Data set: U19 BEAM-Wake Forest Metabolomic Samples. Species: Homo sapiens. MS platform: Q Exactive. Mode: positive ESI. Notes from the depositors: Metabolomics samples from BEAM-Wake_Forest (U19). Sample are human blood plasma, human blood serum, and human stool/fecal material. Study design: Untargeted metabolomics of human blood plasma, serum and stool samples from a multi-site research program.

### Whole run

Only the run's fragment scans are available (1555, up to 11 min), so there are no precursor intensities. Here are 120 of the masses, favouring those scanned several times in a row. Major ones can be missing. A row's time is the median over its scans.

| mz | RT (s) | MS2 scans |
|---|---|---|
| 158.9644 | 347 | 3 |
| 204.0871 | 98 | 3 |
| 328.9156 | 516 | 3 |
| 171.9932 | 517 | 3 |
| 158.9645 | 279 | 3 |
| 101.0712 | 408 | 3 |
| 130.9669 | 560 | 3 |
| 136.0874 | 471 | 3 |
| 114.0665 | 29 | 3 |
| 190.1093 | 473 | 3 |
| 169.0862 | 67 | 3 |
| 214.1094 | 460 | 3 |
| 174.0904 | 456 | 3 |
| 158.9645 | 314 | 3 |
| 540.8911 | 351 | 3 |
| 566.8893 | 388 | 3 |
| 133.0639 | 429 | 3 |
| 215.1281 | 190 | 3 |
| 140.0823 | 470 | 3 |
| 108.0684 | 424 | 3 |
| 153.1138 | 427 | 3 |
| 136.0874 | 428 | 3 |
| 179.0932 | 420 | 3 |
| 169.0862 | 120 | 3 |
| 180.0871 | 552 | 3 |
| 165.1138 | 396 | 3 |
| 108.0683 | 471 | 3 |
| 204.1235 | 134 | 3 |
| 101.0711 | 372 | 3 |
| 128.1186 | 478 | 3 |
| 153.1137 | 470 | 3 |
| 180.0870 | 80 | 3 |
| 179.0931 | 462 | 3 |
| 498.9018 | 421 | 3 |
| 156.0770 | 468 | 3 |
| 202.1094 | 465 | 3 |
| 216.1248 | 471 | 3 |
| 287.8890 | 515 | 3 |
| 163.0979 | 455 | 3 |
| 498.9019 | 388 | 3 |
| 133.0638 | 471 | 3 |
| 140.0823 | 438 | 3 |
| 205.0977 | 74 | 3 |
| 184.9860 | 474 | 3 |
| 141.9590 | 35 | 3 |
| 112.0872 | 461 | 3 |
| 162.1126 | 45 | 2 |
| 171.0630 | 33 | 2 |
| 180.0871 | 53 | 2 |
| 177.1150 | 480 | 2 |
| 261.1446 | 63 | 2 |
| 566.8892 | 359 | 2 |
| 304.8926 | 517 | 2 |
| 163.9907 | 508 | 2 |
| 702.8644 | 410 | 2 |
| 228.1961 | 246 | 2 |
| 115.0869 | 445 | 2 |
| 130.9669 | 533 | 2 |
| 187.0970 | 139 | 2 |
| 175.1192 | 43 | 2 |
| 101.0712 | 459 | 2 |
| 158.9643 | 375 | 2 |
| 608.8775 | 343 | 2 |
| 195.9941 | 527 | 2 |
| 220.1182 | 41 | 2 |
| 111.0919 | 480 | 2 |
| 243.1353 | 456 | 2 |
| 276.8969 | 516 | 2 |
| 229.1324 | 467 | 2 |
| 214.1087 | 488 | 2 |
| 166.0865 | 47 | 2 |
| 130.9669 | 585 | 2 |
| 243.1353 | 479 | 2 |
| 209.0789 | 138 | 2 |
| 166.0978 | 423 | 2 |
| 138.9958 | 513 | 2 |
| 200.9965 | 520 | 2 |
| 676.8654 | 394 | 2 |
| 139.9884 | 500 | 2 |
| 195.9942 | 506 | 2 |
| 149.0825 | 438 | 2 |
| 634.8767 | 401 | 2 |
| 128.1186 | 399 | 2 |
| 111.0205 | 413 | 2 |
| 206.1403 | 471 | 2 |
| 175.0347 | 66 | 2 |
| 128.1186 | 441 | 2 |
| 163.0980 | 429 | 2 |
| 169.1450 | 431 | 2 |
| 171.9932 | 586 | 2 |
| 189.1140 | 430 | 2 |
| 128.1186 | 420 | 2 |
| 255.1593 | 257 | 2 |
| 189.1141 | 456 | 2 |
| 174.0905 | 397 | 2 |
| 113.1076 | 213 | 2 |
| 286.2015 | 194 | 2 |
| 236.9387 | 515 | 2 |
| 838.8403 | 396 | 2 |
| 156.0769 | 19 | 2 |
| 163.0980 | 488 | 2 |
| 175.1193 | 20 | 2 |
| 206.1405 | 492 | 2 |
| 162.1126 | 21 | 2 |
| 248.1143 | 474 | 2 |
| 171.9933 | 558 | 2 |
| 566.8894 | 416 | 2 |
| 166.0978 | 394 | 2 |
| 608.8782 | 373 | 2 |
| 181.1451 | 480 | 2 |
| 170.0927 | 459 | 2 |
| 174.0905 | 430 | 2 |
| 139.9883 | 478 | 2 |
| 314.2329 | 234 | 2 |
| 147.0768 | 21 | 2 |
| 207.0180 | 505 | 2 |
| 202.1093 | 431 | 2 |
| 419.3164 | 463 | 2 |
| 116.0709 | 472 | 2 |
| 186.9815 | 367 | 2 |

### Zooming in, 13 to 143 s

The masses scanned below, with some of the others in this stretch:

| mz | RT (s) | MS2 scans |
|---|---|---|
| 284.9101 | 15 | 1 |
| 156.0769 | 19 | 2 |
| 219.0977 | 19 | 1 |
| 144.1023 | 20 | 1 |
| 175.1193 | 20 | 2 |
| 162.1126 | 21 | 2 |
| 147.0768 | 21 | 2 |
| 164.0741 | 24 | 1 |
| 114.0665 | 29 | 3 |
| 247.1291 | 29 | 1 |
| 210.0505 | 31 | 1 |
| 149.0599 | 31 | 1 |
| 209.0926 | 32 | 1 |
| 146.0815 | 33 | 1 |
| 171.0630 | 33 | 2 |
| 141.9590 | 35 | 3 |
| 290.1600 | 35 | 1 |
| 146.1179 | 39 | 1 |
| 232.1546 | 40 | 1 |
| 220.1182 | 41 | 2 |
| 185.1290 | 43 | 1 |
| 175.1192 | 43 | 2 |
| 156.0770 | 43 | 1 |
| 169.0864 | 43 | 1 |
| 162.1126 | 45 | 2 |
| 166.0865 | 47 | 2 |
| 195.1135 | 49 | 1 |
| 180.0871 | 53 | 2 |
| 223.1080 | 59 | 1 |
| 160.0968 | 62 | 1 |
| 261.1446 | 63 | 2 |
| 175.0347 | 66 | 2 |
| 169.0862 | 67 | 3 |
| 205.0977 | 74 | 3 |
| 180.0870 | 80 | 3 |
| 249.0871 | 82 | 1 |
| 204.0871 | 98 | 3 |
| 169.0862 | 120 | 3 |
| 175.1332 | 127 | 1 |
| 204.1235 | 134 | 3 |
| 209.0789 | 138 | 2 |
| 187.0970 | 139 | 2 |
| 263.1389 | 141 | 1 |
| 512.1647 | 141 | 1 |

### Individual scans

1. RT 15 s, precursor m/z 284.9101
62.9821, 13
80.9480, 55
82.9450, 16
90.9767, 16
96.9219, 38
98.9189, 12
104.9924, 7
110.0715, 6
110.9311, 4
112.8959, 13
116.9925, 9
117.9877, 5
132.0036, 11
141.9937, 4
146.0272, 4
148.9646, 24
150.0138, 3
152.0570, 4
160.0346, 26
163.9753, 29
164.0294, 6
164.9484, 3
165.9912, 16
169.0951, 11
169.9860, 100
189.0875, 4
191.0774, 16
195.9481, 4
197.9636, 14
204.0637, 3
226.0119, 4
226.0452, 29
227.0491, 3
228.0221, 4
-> Reads as inorganic or metal-containing ion. A better scan would help confirm this. Estimated probability 0.78.

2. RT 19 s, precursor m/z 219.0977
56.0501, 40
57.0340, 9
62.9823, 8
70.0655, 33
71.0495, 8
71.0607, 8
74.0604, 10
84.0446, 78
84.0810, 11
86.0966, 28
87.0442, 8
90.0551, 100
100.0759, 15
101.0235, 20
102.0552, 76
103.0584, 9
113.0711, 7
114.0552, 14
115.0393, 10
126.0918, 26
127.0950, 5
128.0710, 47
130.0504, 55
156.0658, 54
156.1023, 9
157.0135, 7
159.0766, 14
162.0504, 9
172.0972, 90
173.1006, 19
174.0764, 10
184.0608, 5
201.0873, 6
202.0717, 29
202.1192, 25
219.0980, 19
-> C8H15N2O5+; most likely C8H14N2O5 as [M+H]+. No structure assigned. Estimated probability 0.95. Likely class: Carboxylic acids and derivatives.
Peak assignments: m/z 219.0980 C8H15N2O5+ (precursor); m/z 202.0717 C8H12NO5+ (NH3 lost); m/z 201.0873 C8H13N2O4+ (H2O lost); m/z 184.0608 C8H10NO4+ (H2O + NH3 lost); m/z 174.0764 C7H12NO4+ (CH3NO lost); m/z 159.0766 C6H11N2O3+ (C2H4O2 lost); m/z 156.0658 C7H10NO3+ (CH5NO2 lost); m/z 130.0504 C5H8NO3+ (C3H7NO2 lost); m/z 128.0710 C6H10NO2+ (C2H5NO3 lost); m/z 126.0918 C7H12NO+ (CH3NO4 lost); m/z 115.0393 C5H7O3+; m/z 114.0552 C5H8NO2+; m/z 113.0711 C5H9N2O+; m/z 102.0552 C4H8NO2+; m/z 101.0235 C4H5O3+; m/z 100.0759 C5H10NO+; m/z 90.0551 C3H8NO2+; m/z 87.0442 C4H7O2+; m/z 86.0966 C5H12N+; m/z 84.0810 C5H10N+; m/z 84.0446 C4H6NO+; m/z 74.0604 C3H8NO+; m/z 71.0607 C3H7N2+; m/z 71.0495 C4H7O+; m/z 70.0655 C4H8N+; m/z 57.0340 C3H5O+; m/z 56.0501 C3H6N+

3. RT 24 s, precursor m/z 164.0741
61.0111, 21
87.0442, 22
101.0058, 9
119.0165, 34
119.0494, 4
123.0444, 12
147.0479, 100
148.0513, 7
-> Composition C6H14NO2S+; not identified further. Estimated probability 1.00. Likely class: Carboxylic acids and derivatives.
Peak assignments: m/z 147.0479 C6H11O2S+ (NH3 lost); m/z 119.0165 C4H7O2S+ (C2H7N lost); m/z 101.0058 C4H5OS+; m/z 87.0442 C4H7O2+ (C2H7NS lost); m/z 61.0111 C2H5S+

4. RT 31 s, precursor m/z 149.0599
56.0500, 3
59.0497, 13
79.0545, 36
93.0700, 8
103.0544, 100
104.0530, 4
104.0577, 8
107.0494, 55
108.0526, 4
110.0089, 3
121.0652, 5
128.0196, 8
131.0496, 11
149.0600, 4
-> C9H9O2+; most likely C9H8O2 as [M+H]+. No structure assigned. Estimated probability 0.92.
Peak assignments: m/z 149.0600 C9H9O2+ (precursor); m/z 131.0496 C9H7O+ (H2O lost); m/z 121.0652 C8H9O+ (CO lost); m/z 107.0494 C7H7O+ (C2H2O lost); m/z 103.0544 C8H7+ (CH2O2 lost); m/z 93.0700 C7H9+ (C2O2 lost); m/z 79.0545 C6H7+ (C3H2O2 lost)

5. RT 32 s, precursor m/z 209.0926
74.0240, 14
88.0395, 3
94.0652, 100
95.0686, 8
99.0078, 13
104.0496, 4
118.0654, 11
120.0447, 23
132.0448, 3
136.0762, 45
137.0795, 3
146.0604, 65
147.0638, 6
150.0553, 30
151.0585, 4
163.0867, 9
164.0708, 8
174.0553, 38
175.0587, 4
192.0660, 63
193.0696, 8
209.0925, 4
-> C10H12N2O3, seen as [M+H]+. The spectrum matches Kynurenine, C(=O)(O)C(N)CC(=O)c1ccccc1N (MSI level 2). A positional isomer or stereoisomer could give the same spectrum. Compound class: Organic oxygen compounds > Organooxygen compounds.
Peak assignments: m/z 209.0925 C10H13N2O3+ (precursor); m/z 192.0660 C10H10NO3+ (NH3 lost); m/z 174.0553 C10H8NO2+ (H2O + NH3 lost); m/z 164.0708 C9H10NO2+ (CH3NO lost); m/z 163.0867 C9H11N2O+ (CH2O2 lost); m/z 150.0553 C8H8NO2+ (C2H5NO lost); m/z 146.0604 C9H8NO+ (CH5NO2 lost); m/z 136.0762 C8H10NO+ from *CC(=O)c1ccccc1N; m/z 132.0448 C8H6NO+ (C2H7NO2 lost); m/z 120.0447 C7H6NO+ from *C(=O)c1ccccc1N; m/z 118.0654 C8H8N+ (C2H5NO3 lost); m/z 104.0496 C7H6N+; m/z 99.0078 C4H3O3+; m/z 94.0652 C6H8N+ from *c1ccccc1N; m/z 88.0395 C3H6NO2+; m/z 74.0240 C2H4NO2+

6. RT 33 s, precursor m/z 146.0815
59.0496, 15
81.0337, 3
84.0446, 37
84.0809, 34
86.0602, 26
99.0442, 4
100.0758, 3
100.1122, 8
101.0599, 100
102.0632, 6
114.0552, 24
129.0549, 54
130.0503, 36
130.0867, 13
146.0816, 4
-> C6H12NO3+; most likely C6H11NO3 as [M+H]+. No structure assigned. Estimated probability 0.83.
Peak assignments: m/z 146.0816 C6H12NO3+ (precursor); m/z 130.0503 C5H8NO3+ (CH4 lost); m/z 129.0549 C6H9O3+ (NH3 lost); m/z 114.0552 C5H8NO2+ (CH4O lost); m/z 101.0599 C5H9O2+ (CH3NO lost); m/z 99.0442 C5H7O2+ (CH5NO lost); m/z 86.0602 C4H8NO+ (C2H4O2 lost); m/z 84.0809 C5H10N+ (CH2O3 lost); m/z 84.0446 C4H6NO+ (C2H6O2 lost); m/z 59.0496 C3H7O+ (C3H5NO2 lost)

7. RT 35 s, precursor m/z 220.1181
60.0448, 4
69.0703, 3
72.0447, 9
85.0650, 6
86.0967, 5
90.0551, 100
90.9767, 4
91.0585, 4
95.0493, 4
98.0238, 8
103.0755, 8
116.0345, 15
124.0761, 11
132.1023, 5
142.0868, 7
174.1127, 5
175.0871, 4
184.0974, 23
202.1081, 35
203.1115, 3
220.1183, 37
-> C9H17NO5, seen as [M+H]+. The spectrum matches pantothenic acid, C(C)(C)(CO)C(O)C(=O)NCCC(=O)O (MSI level 2). A positional isomer or stereoisomer could give the same spectrum. Class: Organic oxygen compounds > Organooxygen compounds.
Peak assignments: m/z 220.1183 C9H18NO5+ (precursor); m/z 202.1081 C9H16NO4+ (H2O lost); m/z 184.0974 C9H14NO3+ (2 H2O lost); m/z 174.1127 C8H16NO3+ (CH2O2 lost); m/z 142.0868 C7H12NO2+ (C2H6O3 lost); m/z 124.0761 C7H10NO+; m/z 116.0345 C4H6NO3+ from *C(=O)NCCC(=O)O; m/z 103.0755 C5H11O2+ from *C(O)C(C)(C)CO; m/z 98.0238 C4H4NO2+; m/z 95.0493 C6H7O+; m/z 90.0551 C3H8NO2+; m/z 86.0967 C5H12N+; m/z 85.0650 C5H9O+; m/z 72.0447 C3H6NO+; m/z 69.0703 C5H9+

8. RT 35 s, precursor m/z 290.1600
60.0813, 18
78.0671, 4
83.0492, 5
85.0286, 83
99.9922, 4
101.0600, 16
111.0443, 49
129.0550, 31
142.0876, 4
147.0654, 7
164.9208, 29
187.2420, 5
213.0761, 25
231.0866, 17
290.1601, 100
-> CAR 6:1;O2, C13H23NO6, [M+H]+ (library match). Compound class: acylcarnitine.
Peak assignments: m/z 290.1601 C13H24NO6+ (precursor); m/z 231.0866 C10H15O6+ (C3H9N lost); m/z 213.0761 C10H13O5+; m/z 129.0550 C6H9O3+; m/z 111.0443 C6H7O2+; m/z 101.0600 C5H9O2+; m/z 85.0286 C4H5O2+; m/z 83.0492 C5H7O+; m/z 60.0813 C3H10N+

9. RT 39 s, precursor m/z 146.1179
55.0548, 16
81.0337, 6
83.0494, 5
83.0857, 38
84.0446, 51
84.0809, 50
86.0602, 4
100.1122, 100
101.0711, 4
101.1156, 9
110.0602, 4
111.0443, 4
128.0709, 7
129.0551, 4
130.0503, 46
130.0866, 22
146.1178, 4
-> Composition C7H16NO2+; not identified further. Estimated probability 1.00. Likely class: Carboxylic acids and derivatives.
Peak assignments: m/z 146.1178 C7H16NO2+ (precursor); m/z 130.0866 C6H12NO2+ (CH4 lost); m/z 100.1122 C6H14N+ (CH2O2 lost); m/z 84.0809 C5H10N+ (C2H6O2 lost); m/z 84.0446 C4H6NO+; m/z 83.0857 C6H11+ (CH5NO2 lost); m/z 83.0494 C5H7O+; m/z 55.0548 C4H7+ (C3H9NO2 lost)

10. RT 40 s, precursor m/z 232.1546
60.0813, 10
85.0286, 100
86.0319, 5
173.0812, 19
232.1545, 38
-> Lipid CAR 4:0 (C11H21NO4, [M+H]+), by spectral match. Branching and the place of the chain on the backbone are not determined. Compound class: acylcarnitine.
Peak assignments: m/z 232.1545 C11H22NO4+ (precursor); m/z 173.0812 C8H13O4+ (C3H9N lost); m/z 85.0286 C4H5O2+; m/z 60.0813 C3H10N+

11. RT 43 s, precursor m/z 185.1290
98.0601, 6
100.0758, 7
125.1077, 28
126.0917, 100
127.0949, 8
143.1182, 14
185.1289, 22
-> Composition C9H17N2O2+; not identified further. Estimated probability 1.00.
Peak assignments: m/z 185.1289 C9H17N2O2+ (precursor); m/z 143.1182 C7H15N2O+ (C2H2O lost); m/z 126.0917 C7H12NO+ (C2H5NO lost); m/z 125.1077 C7H13N2+ (C2H4O2 lost); m/z 100.0758 C5H10NO+ (C4H7NO lost); m/z 98.0601 C5H8NO+ (C4H9NO lost)

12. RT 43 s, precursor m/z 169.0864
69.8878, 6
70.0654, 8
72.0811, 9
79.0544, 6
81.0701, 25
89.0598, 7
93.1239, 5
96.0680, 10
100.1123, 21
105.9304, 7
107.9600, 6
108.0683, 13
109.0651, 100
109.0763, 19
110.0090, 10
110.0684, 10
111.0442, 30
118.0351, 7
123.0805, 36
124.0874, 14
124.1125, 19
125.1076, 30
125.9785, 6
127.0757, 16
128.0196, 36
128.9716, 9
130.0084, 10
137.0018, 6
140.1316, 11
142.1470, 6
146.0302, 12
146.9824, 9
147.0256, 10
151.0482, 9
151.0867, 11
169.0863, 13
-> C9H13O3+; most likely C9H12O3 as [M+H]+. No structure assigned. Estimated probability 0.91.
Peak assignments: m/z 169.0863 C9H13O3+ (precursor); m/z 127.0757 C7H11O2+ (C2H2O lost); m/z 123.0805 C8H11O+ (CH2O2 lost); m/z 111.0442 C6H7O2+ (C3H6O lost); m/z 109.0651 C7H9O+ (C2H4O2 lost); m/z 89.0598 C4H9O2+ (C5H4O lost); m/z 81.0701 C6H9+ (C3H4O3 lost); m/z 79.0544 C6H7+ (C3H6O3 lost)
Chance of each structure for C9H12O3 [M+H]+: 3,5-dimethyl-5-(2-oxopropyl)furan-2-one, CC(=O)CC1(C)C=C(C)C(=O)O1 (10%); 3-methyl-2-(3-oxobutyl)-2H-furan-5-one, CC(=O)CCC1OC(=O)C=C1C (9%); CC(=O)CCC1=C(C)COC1=O (in silico) (6%); something else (75%)

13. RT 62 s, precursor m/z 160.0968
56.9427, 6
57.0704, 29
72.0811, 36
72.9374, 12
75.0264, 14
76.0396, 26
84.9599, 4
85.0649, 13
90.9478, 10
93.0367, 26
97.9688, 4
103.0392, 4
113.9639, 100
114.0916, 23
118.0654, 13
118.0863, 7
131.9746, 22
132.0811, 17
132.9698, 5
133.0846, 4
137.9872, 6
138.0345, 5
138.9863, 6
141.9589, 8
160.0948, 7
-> C7H14NO3+; most likely C7H13NO3 as [M+H]+. No structure assigned. Some main peaks are unassigned, so the spectrum may be mixed.

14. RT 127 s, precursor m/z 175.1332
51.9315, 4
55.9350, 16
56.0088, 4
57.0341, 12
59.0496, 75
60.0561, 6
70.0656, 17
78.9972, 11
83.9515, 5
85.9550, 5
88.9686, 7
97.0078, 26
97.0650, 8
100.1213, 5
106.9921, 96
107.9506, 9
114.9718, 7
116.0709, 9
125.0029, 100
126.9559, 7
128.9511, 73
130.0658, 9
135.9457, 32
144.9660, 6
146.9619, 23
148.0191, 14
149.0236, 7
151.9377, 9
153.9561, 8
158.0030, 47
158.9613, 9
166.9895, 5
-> Fragments with one fitting formula: 116.0709 C5H10NO2+, 59.0496 C3H7O+, 57.0341 C3H5O+.

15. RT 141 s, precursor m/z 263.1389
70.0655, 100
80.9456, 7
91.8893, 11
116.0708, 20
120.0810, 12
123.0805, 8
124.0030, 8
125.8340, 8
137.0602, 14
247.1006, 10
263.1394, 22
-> Tentatively Prolylyphenylalanine, O=C(O)C(Cc1ccccc1)NC(=O)C1CCCN1 or a related isomer (C14H18N2O3, [M+H]+). Estimated probability 0.56. Likely class: Carboxylic acids and derivatives.
Peak assignments: m/z 263.1394 C14H19N2O3+ (precursor); m/z 137.0602 C8H9O2+; m/z 123.0805 C8H11O+; m/z 120.0810 C8H10N+; m/z 116.0708 C5H10NO2+; m/z 70.0655 C4H8N+

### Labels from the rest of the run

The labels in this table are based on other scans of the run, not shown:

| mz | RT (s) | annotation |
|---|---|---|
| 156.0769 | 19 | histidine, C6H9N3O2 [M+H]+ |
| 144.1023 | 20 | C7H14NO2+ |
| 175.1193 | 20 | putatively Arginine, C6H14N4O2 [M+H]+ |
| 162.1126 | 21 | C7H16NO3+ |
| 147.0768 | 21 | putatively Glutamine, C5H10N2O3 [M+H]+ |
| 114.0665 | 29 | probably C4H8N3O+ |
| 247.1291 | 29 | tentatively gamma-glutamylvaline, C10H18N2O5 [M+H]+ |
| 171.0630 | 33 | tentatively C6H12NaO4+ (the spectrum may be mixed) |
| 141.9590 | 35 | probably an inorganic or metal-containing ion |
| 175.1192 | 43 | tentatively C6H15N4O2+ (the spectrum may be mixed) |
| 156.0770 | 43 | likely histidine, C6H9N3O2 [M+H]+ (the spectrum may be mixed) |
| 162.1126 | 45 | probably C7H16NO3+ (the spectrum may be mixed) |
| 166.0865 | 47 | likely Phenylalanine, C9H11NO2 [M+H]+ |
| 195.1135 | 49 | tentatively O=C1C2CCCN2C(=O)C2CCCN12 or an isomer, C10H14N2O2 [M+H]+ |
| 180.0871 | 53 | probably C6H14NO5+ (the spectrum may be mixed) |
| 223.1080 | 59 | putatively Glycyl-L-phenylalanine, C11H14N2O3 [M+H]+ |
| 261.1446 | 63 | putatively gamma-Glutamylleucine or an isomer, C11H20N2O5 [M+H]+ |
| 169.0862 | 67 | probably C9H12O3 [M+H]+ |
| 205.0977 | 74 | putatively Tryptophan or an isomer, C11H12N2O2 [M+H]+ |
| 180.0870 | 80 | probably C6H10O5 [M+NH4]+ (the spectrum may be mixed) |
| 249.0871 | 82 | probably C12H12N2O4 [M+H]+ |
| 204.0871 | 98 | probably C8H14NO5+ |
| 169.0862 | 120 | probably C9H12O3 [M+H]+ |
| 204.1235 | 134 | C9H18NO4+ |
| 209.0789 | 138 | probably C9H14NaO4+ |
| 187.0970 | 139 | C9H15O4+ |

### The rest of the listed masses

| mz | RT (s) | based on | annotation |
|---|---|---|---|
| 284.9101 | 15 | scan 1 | probably an inorganic or metal-containing ion |
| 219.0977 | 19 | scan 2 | probably C8H14N2O5 [M+H]+ |
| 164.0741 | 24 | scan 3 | C6H14NO2S+ |
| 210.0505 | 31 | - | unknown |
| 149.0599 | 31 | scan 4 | probably C9H8O2 [M+H]+ |
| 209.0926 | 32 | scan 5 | putatively Kynurenine, C10H12N2O3 [M+H]+ |
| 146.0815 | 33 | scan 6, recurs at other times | probably C6H11NO3 [M+H]+ (perhaps background, or a peak's tail) |
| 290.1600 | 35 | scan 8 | putatively CAR 6:1;O2, C13H23NO6 [M+H]+ |
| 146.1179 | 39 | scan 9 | C7H16NO2+ |
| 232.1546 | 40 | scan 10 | putatively CAR 4:0, C11H21NO4 [M+H]+ |
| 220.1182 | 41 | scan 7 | putatively pantothenic acid, C9H17NO5 [M+H]+ |
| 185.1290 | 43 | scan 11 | C9H17N2O2+ |
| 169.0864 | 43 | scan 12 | probably C9H12O3 [M+H]+ |
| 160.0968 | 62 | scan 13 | probably C7H13NO3 [M+H]+ (the spectrum may be mixed) |
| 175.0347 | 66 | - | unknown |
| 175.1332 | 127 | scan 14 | unknown |
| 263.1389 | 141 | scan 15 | tentatively Prolylyphenylalanine or an isomer, C14H18N2O3 [M+H]+ |
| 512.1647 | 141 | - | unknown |